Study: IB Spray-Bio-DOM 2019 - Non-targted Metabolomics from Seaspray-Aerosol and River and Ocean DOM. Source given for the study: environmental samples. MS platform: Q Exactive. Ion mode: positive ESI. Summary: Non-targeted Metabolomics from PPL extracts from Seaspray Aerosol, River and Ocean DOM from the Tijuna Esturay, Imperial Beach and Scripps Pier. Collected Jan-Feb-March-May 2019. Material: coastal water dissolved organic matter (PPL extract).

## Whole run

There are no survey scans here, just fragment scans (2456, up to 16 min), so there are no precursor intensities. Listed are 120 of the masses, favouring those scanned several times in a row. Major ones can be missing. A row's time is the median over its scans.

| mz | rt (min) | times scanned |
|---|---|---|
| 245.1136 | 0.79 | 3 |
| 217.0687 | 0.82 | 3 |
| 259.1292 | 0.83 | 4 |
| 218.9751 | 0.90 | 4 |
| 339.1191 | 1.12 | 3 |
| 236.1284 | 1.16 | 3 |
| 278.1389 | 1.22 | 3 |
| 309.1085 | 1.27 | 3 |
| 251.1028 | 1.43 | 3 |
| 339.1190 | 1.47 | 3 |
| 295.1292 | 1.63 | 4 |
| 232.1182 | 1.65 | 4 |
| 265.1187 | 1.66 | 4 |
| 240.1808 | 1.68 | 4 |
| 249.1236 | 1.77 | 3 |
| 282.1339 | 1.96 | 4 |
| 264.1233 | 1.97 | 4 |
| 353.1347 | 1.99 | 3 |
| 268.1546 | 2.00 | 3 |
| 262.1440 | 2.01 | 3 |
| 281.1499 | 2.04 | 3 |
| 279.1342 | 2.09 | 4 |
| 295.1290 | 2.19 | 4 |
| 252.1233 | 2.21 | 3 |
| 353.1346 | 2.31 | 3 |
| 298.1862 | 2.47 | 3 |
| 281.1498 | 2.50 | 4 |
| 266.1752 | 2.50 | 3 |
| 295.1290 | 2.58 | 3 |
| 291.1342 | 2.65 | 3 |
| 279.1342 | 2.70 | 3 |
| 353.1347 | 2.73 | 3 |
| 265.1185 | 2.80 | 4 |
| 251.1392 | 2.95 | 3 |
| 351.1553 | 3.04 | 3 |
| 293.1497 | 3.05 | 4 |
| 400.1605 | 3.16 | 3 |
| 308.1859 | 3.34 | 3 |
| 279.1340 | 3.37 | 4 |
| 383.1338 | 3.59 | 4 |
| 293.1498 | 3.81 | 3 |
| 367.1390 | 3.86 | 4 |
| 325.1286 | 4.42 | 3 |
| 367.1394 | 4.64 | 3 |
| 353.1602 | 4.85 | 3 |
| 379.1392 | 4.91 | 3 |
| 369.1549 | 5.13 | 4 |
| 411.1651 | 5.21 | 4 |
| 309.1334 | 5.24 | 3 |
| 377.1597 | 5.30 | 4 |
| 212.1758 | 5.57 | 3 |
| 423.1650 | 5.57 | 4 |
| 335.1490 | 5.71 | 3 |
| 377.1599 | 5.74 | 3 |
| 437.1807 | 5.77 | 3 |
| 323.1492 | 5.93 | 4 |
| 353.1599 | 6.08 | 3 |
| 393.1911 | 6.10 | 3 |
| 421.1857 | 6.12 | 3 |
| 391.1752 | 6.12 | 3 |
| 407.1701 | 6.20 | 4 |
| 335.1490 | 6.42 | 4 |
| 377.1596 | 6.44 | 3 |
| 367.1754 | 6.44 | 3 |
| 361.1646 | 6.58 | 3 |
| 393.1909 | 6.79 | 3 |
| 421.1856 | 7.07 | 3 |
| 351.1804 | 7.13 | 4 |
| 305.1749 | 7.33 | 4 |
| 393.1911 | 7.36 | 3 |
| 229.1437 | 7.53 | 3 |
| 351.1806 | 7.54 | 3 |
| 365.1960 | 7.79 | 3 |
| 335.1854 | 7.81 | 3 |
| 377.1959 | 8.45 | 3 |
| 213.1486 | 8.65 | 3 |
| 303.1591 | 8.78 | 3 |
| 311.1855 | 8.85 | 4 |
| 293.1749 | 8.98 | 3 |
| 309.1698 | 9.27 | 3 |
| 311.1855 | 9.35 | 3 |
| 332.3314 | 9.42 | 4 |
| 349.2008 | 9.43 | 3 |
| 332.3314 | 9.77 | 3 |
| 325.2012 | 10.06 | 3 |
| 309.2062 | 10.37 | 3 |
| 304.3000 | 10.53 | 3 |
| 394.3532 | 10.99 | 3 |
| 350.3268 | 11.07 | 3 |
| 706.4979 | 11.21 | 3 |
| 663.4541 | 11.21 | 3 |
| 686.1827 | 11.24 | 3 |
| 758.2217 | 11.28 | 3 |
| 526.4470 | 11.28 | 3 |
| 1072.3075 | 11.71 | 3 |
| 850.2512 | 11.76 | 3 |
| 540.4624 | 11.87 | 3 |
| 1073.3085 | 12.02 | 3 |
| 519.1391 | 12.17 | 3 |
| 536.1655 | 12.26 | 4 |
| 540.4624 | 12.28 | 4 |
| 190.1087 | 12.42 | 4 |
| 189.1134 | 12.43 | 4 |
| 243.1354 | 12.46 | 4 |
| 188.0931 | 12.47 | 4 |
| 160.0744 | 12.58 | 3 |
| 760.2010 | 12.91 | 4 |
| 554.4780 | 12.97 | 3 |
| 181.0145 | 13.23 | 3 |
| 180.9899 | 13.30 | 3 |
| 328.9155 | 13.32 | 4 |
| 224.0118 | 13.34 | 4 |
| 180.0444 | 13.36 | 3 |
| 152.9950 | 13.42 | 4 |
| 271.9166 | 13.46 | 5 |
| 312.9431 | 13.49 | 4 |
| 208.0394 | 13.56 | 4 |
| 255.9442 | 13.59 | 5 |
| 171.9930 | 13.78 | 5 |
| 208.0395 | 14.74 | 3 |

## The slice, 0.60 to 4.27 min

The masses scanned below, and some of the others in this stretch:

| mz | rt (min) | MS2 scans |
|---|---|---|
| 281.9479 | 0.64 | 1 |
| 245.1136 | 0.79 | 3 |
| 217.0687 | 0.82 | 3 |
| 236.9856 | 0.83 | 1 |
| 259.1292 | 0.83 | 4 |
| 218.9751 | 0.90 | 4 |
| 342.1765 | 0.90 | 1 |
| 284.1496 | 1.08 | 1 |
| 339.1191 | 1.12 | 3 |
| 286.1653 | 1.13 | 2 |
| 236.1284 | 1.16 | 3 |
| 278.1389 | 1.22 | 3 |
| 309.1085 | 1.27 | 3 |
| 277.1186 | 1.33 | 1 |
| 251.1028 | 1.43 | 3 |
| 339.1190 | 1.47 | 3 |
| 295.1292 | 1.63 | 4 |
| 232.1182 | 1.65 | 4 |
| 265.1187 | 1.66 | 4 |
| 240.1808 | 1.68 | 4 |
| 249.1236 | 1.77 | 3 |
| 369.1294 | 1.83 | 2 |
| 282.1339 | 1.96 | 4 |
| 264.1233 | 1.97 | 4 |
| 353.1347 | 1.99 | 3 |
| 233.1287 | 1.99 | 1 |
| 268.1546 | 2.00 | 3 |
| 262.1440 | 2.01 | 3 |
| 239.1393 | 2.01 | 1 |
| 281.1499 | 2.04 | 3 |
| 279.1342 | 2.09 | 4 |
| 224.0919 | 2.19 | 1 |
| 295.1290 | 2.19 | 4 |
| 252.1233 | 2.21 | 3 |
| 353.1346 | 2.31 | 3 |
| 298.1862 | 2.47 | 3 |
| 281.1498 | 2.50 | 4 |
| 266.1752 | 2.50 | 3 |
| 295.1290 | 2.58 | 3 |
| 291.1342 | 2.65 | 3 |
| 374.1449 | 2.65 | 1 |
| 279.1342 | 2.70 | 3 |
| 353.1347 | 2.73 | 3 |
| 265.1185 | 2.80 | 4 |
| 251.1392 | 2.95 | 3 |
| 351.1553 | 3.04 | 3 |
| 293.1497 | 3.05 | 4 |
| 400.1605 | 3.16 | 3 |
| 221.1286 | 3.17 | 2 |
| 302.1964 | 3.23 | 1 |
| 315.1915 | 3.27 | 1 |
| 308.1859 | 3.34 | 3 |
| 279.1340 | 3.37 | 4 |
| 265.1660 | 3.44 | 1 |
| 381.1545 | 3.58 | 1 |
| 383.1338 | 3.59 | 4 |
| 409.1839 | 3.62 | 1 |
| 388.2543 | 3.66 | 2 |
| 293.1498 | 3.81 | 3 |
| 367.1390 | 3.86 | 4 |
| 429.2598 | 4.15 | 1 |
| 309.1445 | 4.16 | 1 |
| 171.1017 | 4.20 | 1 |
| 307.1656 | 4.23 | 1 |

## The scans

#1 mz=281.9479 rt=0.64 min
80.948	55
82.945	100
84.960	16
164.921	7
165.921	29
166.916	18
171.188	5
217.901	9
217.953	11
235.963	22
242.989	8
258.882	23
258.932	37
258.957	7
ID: Reads as inorganic or metal-containing ion.

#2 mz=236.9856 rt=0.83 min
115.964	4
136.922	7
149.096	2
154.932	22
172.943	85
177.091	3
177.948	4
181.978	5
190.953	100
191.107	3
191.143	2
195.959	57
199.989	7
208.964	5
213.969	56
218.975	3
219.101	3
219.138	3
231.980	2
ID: Reads as inorganic or metal-containing ion.

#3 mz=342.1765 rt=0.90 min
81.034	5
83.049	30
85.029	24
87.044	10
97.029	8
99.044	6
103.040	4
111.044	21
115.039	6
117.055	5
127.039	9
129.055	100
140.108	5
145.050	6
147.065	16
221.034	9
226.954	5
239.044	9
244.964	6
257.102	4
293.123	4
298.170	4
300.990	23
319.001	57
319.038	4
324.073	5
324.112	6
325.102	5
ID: Ion formula probably C13H28NO9+. This ion alone may not settle the call.
Peak assignments:
  81.034 = C5H5O+
  83.049 = C5H7O+
  85.029 = C4H5O2+
  87.044 = C4H7O2+
  97.029 = C5H5O2+
  99.044 = C5H7O2+
  103.040 = C4H7O3+
  111.044 = C6H7O2+
  115.039 = C5H7O3+
  117.055 = C5H9O3+
  127.039 = C6H7O3+
  129.055 = C6H9O3+
  140.108 = C8H14NO+
  145.050 = C6H9O4+
  147.065 = C6H11O4+ (loss of C7H17NO5)
  257.102 = C12H17O6+
  293.123 = C12H21O8+

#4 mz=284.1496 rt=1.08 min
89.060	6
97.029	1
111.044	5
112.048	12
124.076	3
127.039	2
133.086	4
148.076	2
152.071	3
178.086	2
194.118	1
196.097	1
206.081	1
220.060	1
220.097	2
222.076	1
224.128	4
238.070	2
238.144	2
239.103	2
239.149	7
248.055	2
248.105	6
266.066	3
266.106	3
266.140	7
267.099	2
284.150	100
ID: Composition C14H22NO5+; not identified further. This ion alone may not settle the call.
Peak assignments:
  89.060 = C4H9O2+ (loss of C10H13NO3)
  97.029 = C5H5O2+ (loss of C9H17NO3)
  111.044 = C6H7O2+ (loss of C8H15NO3)
  124.076 = C7H10NO+ (loss of C7H12O4)
  127.039 = C6H7O3+ (loss of C8H15NO2)
  133.086 = C6H13O3+ (loss of C8H9NO2)
  148.076 = C9H10NO+ (loss of C5H12O4)
  152.071 = C8H10NO2+ (loss of C6H12O3)
  178.086 = C10H12NO2+ (loss of C4H10O3)
  194.118 = C11H16NO2+ (loss of C3H6O3)
  196.097 = C10H14NO3+ (loss of C4H8O2)
  206.081 = C11H12NO3+
  220.097 = C12H14NO3+
  222.076 = C11H12NO4+
  224.128 = C12H18NO3+ (loss of C2H4O2)
  238.144 = C13H20NO3+ (loss of CH2O2)
  248.105 = C14H16O4+•
  266.140 = C14H20NO4+ (loss of H2O)
  284.150 = precursor

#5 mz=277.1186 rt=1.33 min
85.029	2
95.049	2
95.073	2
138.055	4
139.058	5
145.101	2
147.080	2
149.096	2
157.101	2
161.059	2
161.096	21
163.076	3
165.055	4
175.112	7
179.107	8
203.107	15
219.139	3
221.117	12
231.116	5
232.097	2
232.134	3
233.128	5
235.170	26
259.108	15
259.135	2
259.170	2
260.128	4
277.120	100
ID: Ion formula probably C14H17N2O4+.
Structure candidates for C14H16N2O4 [M+H]+, most likely first:
  O=C(O)CCC1NC(=O)N(CCc2ccccc2)C1=O, p=10%
  something else, p=90%
Peak assignments:
  85.029 = C4H5O2+ (loss of C10H12N2O2)
  95.049 = C6H7O+ (loss of C8H10N2O3)
  138.055 = C7H8NO2+ (loss of C7H9NO2)
  145.101 = C11H13+ (loss of C3H4N2O4)
  147.080 = C10H11O+ (loss of C4H6N2O3)
  149.096 = C10H13O+ (loss of C4H4N2O3)
  157.101 = C12H13+ (loss of C2H4N2O4)
  161.059 = C10H9O2+ (loss of C4H8N2O2)
  161.096 = C11H13O+ (loss of C3H4N2O3)
  163.076 = C10H11O2+ (loss of C4H6N2O2)
  165.055 = C9H9O3+ (loss of C5H8N2O)
  175.112 = C12H15O+ (loss of C2H2N2O3)
  179.107 = C11H15O2+ (loss of C3H2N2O2)
  203.107 = C13H15O2+ (loss of CH2N2O2)
  221.117 = C13H17O3+ (loss of CN2O)
  232.097 = C13H14NO3+ (loss of CH3NO)
  233.128 = C13H17N2O2+ (loss of CO2)
  259.108 = C14H15N2O3+ (loss of H2O)
  277.120 = precursor

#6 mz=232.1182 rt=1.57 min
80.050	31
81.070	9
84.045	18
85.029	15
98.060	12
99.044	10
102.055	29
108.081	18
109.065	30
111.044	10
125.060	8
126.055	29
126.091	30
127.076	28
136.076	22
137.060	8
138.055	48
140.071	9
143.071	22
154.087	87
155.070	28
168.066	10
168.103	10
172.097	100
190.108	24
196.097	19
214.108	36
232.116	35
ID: Likely formula C10H17NO5 ([M+H]+, ion C10H18NO5+).
Peak assignments:
  80.050 = C5H6N+ (loss of C5H12O5)
  81.070 = C6H9+ (loss of C4H9NO5)
  84.045 = C4H6NO+ (loss of C6H12O4)
  85.029 = C4H5O2+ (loss of C6H13NO3)
  98.060 = C5H8NO+ (loss of C5H10O4)
  99.044 = C5H7O2+ (loss of C5H11NO3)
  102.055 = C4H8NO2+ (loss of C6H10O3)
  108.081 = C7H10N+ (loss of C3H8O5)
  109.065 = C7H9O+ (loss of C3H9NO4)
  111.044 = C6H7O2+ (loss of C4H11NO3)
  125.060 = C7H9O2+ (loss of C3H9NO3)
  126.055 = C6H8NO2+ (loss of C4H10O3)
  126.091 = C7H12NO+ (loss of C3H6O4)
  127.076 = C7H11O2+ (loss of C3H7NO3)
  136.076 = C8H10NO+
  137.060 = C8H9O2+
  138.055 = C7H8NO2+
  140.071 = C7H10NO2+ (loss of C3H8O3)
  143.071 = C7H11O3+ (loss of C3H7NO2)
  154.087 = C8H12NO2+ (loss of C2H6O3)
  155.070 = C8H11O3+ (loss of C2H7NO2)
  168.066 = C8H10NO3+
  168.103 = C9H14NO2+ (loss of CH2O2 + H2O)
  172.097 = C8H14NO3+ (loss of C2H4O2)
  190.108 = C8H16NO4+ (loss of C2H2O)
  196.097 = C10H14NO3+ (loss of 2 H2O)
  214.108 = C10H16NO4+ (loss of H2O)
  232.116 = precursor

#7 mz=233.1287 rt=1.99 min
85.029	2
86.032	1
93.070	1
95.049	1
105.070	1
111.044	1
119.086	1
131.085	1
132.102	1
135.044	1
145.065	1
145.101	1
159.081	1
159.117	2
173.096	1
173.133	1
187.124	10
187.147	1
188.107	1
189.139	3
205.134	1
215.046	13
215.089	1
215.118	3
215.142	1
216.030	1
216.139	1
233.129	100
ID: Likely formula C13H16N2O2 ([M+H]+, ion C13H17N2O2+).
Peak assignments:
  85.029 = C4H5O2+ (loss of C9H12N2)
  93.070 = C7H9+ (loss of C6H8N2O2)
  95.049 = C6H7O+ (loss of C7H10N2O)
  105.070 = C8H9+ (loss of C5H8N2O2)
  111.044 = C6H7O2+ (loss of C7H10N2)
  119.086 = C9H11+ (loss of C4H6N2O2)
  131.085 = C10H11+ (loss of C3H6N2O2)
  135.044 = C8H7O2+ (loss of C5H10N2)
  145.065 = C10H9O+ (loss of C3H8N2O)
  145.101 = C11H13+ (loss of C2H4N2O2)
  159.081 = C11H11O+ (loss of C2H6N2O)
  159.117 = C12H15+ (loss of CH2N2O2)
  173.096 = C12H13O+ (loss of CH4N2O)
  187.124 = C12H15N2+ (loss of CH2O2)
  188.107 = C12H14NO+ (loss of CH3NO)
  189.139 = C12H17N2+ (loss of CO2)
  205.134 = C12H17N2O+ (loss of CO)
  215.118 = C13H15N2O+ (loss of H2O)
  233.129 = precursor

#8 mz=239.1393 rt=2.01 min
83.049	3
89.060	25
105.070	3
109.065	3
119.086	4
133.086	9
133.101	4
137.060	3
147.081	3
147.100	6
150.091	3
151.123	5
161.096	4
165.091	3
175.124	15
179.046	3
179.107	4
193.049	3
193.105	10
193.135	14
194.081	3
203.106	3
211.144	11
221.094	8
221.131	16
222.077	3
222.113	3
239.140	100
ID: Ion formula probably C12H19N2O3+.
Peak assignments:
  83.049 = C5H7O+ (loss of C7H12N2O2)
  105.070 = C8H9+ (loss of C4H10N2O3)
  109.065 = C7H9O+ (loss of C5H10N2O2)
  119.086 = C9H11+ (loss of C3H8N2O3)
  133.101 = C10H13+ (loss of C2H6N2O3)
  137.060 = C8H9O2+ (loss of C4H10N2O)
  147.081 = C10H11O+ (loss of C2H8N2O2)
  150.091 = C9H12NO+ (loss of C3H7NO2)
  151.123 = C9H15N2+ (loss of C3H4O3)
  161.096 = C11H13O+ (loss of CH6N2O2)
  165.091 = C10H13O2+ (loss of C2H6N2O)
  175.124 = C11H15N2+ (loss of CH2O2 + H2O)
  179.107 = C11H15O2+ (loss of CH4N2O)
  194.081 = C10H12NO3+ (loss of C2H7N)
  211.144 = C11H19N2O2+ (loss of CO)
  222.113 = C12H16NO3+ (loss of NH3)
  239.140 = precursor

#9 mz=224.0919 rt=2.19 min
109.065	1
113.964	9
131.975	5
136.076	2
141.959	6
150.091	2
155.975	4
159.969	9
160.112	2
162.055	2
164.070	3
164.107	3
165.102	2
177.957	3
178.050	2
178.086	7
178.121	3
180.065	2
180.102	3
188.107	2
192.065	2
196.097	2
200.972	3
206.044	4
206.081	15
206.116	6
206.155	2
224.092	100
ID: Ion formula probably C11H14NO4+.

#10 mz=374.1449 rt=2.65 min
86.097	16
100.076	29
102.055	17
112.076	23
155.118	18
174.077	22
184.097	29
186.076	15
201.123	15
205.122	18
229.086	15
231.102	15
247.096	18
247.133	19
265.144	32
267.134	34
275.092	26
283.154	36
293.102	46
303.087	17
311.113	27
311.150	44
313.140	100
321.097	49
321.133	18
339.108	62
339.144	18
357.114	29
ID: Composition C16H24NO9+; not identified further.
Peak assignments:
  174.077 = C7H12NO4+
  184.097 = C9H14NO3+ (loss of C7H10O6)
  186.076 = C8H12NO4+ (loss of C8H12O5)
  205.122 = C13H17O2+ (loss of C3H7NO7)
  229.086 = C14H13O3+
  231.102 = C14H15O3+
  247.096 = C14H15O4+
  247.133 = C15H19O3+ (loss of CH5NO6)
  265.144 = C15H21O4+ (loss of CH3NO5)
  275.092 = C15H15O5+
  283.154 = C15H23O5+ (loss of CHNO4)
  293.102 = C15H17O6+
  303.087 = C16H15O6+
  311.113 = C15H19O7+ (loss of CH5NO2)
  321.097 = C16H17O7+ (loss of 2 H2O + NH3)
  339.108 = C16H19O8+ (loss of H2O + NH3)

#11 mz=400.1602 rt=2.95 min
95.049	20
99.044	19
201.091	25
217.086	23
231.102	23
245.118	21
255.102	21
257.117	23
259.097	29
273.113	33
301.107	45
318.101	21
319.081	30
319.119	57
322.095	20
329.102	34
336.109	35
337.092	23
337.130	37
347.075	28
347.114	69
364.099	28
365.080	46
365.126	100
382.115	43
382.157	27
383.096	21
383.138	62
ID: Likely formula C18H22O9 ([M+NH4]+, ion C18H26NO9+).
Peak assignments:
  95.049 = C6H7O+
  99.044 = C5H7O2+
  201.091 = C13H13O2+ (loss of C5H13NO7)
  217.086 = C13H13O3+ (loss of C5H13NO6)
  231.102 = C14H15O3+ (loss of C4H11NO6)
  245.118 = C15H17O3+ (loss of C3H9NO6)
  255.102 = C16H15O3+
  257.117 = C16H17O3+
  259.097 = C15H15O4+
  273.113 = C16H17O4+
  301.107 = C17H17O5+
  319.081 = C16H15O7+
  319.119 = C17H19O6+
  329.102 = C18H17O6+
  337.092 = C16H17O8+
  347.114 = C18H19O7+ (loss of 2 H2O + NH3)

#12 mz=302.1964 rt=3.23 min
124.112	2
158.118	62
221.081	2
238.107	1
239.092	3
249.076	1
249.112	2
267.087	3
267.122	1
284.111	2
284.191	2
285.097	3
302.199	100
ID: By mass alone: 158.118 C8H16NO2+. Tentative formulas, best first: C15H28NO5+, score 0.32. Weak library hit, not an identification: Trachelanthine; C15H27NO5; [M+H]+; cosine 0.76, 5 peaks.

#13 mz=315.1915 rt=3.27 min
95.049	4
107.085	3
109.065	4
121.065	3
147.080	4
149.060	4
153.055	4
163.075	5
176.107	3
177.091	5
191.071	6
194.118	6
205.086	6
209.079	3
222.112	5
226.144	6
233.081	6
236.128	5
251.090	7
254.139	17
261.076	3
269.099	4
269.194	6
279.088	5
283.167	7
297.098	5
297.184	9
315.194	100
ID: By mass alone: 153.055 C8H9O3+, 121.065 C8H9O+, 109.065 C7H9O+, 107.085 C8H11+, 95.049 C6H7O+.

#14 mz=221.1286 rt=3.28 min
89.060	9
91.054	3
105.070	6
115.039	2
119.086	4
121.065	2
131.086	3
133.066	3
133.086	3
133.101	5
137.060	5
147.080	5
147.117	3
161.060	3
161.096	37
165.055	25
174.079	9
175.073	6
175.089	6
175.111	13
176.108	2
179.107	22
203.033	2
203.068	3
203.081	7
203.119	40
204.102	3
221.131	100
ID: Losses from the precursor: H2O to 203.119. By mass alone: 147.117 C11H15+, 137.060 C8H9O2+, 133.101 C10H13+, 131.086 C10H11+, 121.065 C8H9O+, 119.086 C9H11+, 105.070 C8H9+, 91.054 C7H7+, 89.060 C4H9O2+.

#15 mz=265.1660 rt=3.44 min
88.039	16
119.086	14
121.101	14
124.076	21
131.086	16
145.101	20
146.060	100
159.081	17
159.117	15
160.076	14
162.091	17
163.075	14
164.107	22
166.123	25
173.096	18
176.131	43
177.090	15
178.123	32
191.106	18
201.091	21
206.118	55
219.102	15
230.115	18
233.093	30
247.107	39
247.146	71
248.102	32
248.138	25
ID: By mass alone: 166.123 C10H16NO+, 164.107 C10H14NO+, 159.117 C12H15+, 145.101 C11H13+, 131.086 C10H11+, 124.076 C7H10NO+, 121.101 C9H13+, 119.086 C9H11+, 88.039 C3H6NO2+.

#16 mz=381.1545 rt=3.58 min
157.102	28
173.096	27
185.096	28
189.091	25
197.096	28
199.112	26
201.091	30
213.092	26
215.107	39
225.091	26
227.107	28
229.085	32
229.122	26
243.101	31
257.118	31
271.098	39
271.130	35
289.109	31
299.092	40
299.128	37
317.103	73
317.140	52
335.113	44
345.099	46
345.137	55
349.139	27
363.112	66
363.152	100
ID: Losses from the precursor: C2H6O to 335.113, C6H12O6 to 201.091. By mass alone: 157.102 C12H13+.

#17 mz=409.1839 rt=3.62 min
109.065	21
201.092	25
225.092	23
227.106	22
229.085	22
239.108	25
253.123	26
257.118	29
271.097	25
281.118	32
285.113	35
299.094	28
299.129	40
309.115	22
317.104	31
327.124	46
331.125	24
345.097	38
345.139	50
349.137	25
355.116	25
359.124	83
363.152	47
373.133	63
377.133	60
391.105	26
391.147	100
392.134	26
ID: By mass alone: 109.065 C7H9O+.

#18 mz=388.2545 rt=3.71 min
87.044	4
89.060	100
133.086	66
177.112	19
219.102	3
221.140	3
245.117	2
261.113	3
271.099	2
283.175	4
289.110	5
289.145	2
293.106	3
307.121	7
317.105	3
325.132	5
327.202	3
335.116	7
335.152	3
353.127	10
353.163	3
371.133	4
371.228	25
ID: [M+NH4]+ of C16H34O9; best candidate, uncertain: Octaethylene glycol, OCCOCCOCCOCCOCCOCCOCCOCCO. Class: Organooxygen compounds.
Structure candidates for C16H34O9 [M+NH4]+, most likely first:
  Octaethylene glycol, OCCOCCOCCOCCOCCOCCOCCOCCO, p=61%
  something else, p=39%
Peak assignments:
  87.044 = C4H7O2+
  89.060 = C4H9O2+
  133.086 = C6H13O3+
  177.112 = C8H17O4+
  371.228 = C16H35O9+ (loss of NH3)

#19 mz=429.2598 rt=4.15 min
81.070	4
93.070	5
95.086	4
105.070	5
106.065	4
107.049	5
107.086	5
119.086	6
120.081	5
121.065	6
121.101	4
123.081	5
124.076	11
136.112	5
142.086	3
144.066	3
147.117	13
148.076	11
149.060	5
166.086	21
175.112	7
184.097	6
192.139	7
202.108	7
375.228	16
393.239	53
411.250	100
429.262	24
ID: Likely formula C21H36N2O7 ([M+H]+, ion C21H37N2O7+).
Peak assignments:
  81.070 = C6H9+
  93.070 = C7H9+
  95.086 = C7H11+
  105.070 = C8H9+
  107.049 = C7H7O+
  107.086 = C8H11+
  119.086 = C9H11+
  120.081 = C8H10N+
  121.065 = C8H9O+
  123.081 = C8H11O+
  124.076 = C7H10NO+
  136.112 = C9H14N+
  147.117 = C11H15+
  148.076 = C9H10NO+
  149.060 = C9H9O2+
  166.086 = C9H12NO2+
  175.112 = C12H15O+
  184.097 = C9H14NO3+
  192.139 = C12H18NO+
  202.108 = C9H16NO4+
  375.228 = C21H31N2O4+ (loss of 3 H2O)
  393.239 = C21H33N2O5+ (loss of 2 H2O)
  411.250 = C21H35N2O6+ (loss of H2O)
  429.262 = precursor

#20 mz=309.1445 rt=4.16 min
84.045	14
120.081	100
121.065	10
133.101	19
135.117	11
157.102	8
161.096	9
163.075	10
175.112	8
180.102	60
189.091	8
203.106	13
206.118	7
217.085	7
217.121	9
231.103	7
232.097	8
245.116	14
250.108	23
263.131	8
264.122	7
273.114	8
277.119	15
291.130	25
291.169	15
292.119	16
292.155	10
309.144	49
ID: Likely formula C15H20N2O5 ([M+H]+, ion C15H21N2O5+).
Structure candidates for C15H20N2O5 [M+H]+, most likely first:
  COC(=O)C(Cc1ccccc1)NC(=O)CCC(N)C(=O)O (in silico), p=10%
  something else, p=90%
Peak assignments:
  84.045 = C4H6NO+
  120.081 = C8H10N+ (loss of C7H11NO5)
  121.065 = C8H9O+ (loss of C7H12N2O4)
  133.101 = C10H13+ (loss of C5H8N2O5)
  135.117 = C10H15+ (loss of C5H6N2O5)
  157.102 = C12H13+ (loss of C3H8N2O5)
  161.096 = C11H13O+ (loss of C4H8N2O4)
  163.075 = C10H11O2+ (loss of C5H10N2O3)
  175.112 = C12H15O+ (loss of C3H6N2O4)
  180.102 = C10H14NO2+ (loss of C5H7NO3)
  189.091 = C12H13O2+ (loss of C3H8N2O3)
  203.106 = C13H15O2+ (loss of C2H6N2O3)
  206.118 = C12H16NO2+ (loss of C3H5NO3)
  217.085 = C13H13O3+ (loss of C2H8N2O2)
  232.097 = C13H14NO3+ (loss of C2H7NO2)
  250.108 = C13H16NO4+ (loss of C2H5NO)
  264.122 = C14H18NO4+ (loss of CH3NO)
  277.119 = C14H17N2O4+ (loss of CH4O)
  292.119 = C15H18NO5+ (loss of NH3)
  309.144 = precursor

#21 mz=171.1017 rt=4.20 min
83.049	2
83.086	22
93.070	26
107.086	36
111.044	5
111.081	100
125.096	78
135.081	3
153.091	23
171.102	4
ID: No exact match. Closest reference: 3-phenyllactic acid, O=C(O)C(O)Cc1ccccc1 ([M+H]+ 167.0703), shifted by +4.0313 (+H4). So [M+H]+ of C9H14O3. Most simply four more hydrogens, position undetermined. The link is tentative.
Peak assignments:
  83.086 = C6H11+ (loss of C3H4O3)
  93.070 = C7H9+ (loss of C2H6O3)
  107.086 = C8H11+ (loss of CH2O2 + H2O)
  111.081 = C7H11O+ (loss of C2H4O2)
  125.096 = C8H13O+ (loss of CH2O2)
  135.081 = C9H11O+ (loss of 2 H2O)
  153.091 = C9H13O2+ (loss of H2O)
  171.102 = precursor

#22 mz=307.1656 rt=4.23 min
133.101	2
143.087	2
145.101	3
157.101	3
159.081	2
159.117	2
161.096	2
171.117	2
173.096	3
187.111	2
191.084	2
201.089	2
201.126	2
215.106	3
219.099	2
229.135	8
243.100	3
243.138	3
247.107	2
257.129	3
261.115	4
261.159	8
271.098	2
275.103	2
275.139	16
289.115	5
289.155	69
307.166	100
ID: Likely formula C16H22N2O4 ([M+H]+, ion C16H23N2O4+).
Peak assignments:
  173.096 = C12H13O+ (loss of C4H10N2O3)
  257.129 = C15H17N2O2+
  261.159 = C15H21N2O2+ (loss of CH2O2)
  275.139 = C15H19N2O3+ (loss of CH4O)
  289.155 = C16H21N2O3+ (loss of H2O)
  307.166 = precursor

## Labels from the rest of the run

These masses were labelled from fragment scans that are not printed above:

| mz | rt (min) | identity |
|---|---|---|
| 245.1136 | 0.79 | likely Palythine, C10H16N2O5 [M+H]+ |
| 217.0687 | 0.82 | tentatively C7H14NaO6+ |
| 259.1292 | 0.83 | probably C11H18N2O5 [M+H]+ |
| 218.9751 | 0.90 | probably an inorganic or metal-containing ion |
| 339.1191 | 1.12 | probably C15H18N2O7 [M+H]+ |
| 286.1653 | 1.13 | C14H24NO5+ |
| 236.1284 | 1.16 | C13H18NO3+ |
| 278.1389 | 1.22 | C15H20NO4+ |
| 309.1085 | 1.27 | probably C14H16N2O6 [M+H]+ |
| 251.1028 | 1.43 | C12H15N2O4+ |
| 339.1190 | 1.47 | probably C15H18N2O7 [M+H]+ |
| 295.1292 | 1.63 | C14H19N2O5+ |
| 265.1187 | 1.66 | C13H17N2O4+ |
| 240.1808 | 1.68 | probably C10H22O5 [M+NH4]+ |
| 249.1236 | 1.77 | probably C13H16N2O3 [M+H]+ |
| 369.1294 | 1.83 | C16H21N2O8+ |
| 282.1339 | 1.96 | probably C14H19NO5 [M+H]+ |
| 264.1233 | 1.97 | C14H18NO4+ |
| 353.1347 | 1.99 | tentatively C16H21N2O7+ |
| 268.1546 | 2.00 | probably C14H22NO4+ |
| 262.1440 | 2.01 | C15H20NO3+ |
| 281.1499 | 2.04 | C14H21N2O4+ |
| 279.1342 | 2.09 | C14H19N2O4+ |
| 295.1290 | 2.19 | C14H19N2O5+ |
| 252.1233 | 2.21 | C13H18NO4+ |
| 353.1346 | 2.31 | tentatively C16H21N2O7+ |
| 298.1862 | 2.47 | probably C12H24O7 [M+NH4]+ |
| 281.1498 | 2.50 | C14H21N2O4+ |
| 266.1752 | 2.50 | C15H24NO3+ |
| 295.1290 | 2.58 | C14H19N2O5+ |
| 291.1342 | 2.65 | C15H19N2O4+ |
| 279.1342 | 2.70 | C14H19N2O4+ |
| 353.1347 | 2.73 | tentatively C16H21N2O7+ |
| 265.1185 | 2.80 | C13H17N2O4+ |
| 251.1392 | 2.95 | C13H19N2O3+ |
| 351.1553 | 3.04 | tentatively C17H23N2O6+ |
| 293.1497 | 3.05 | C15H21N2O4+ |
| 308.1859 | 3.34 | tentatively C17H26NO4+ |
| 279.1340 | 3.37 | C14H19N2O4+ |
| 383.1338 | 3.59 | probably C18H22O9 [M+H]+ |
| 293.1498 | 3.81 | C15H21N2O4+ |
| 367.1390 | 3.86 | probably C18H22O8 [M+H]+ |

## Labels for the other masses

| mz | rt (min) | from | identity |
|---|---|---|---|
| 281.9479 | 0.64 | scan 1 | probably an inorganic or metal-containing ion |
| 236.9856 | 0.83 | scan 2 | probably an inorganic or metal-containing ion |
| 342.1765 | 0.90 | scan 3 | tentatively C13H28NO9+ |
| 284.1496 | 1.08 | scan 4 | probably C14H22NO5+ |
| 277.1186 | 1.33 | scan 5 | tentatively C14H17N2O4+ |
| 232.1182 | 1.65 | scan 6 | probably C10H17NO5 [M+H]+ |
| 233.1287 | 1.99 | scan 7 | probably C13H16N2O2 [M+H]+ |
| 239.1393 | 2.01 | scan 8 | tentatively C12H19N2O3+ |
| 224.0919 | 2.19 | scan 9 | tentatively C11H14NO4+ |
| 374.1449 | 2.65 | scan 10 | C16H24NO9+ |
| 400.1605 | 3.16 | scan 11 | probably C18H22O9 [M+NH4]+ |
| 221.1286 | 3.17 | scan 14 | not assigned |
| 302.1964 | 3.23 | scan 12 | not assigned |
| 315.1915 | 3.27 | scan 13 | not assigned |
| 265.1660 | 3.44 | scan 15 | not assigned |
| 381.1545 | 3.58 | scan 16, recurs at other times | not assigned (perhaps background, or a peak's tail) |
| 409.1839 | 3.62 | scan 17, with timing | probably [M+K]+ of the molecule that gives 388.2543 (tentatively Octaethylene glycol), usually a lab contaminant |
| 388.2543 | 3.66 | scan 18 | tentatively Octaethylene glycol, C16H34O9 [M+NH4]+, usually a lab contaminant |
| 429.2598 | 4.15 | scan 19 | probably C21H36N2O7 [M+H]+ |
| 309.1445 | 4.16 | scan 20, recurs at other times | probably C15H20N2O5 [M+H]+ (perhaps background, or a peak's tail) |
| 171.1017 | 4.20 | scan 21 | probably C9H14O3 [M+H]+ |
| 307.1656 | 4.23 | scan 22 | probably C16H22N2O4 [M+H]+ |

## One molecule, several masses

- At 3.66 min, 2 masses probably come from one molecule, tentatively Octaethylene glycol (C16H34O9), usually a lab contaminant: 388.2543 [M+NH4]+ and 409.1839 [M+K]+.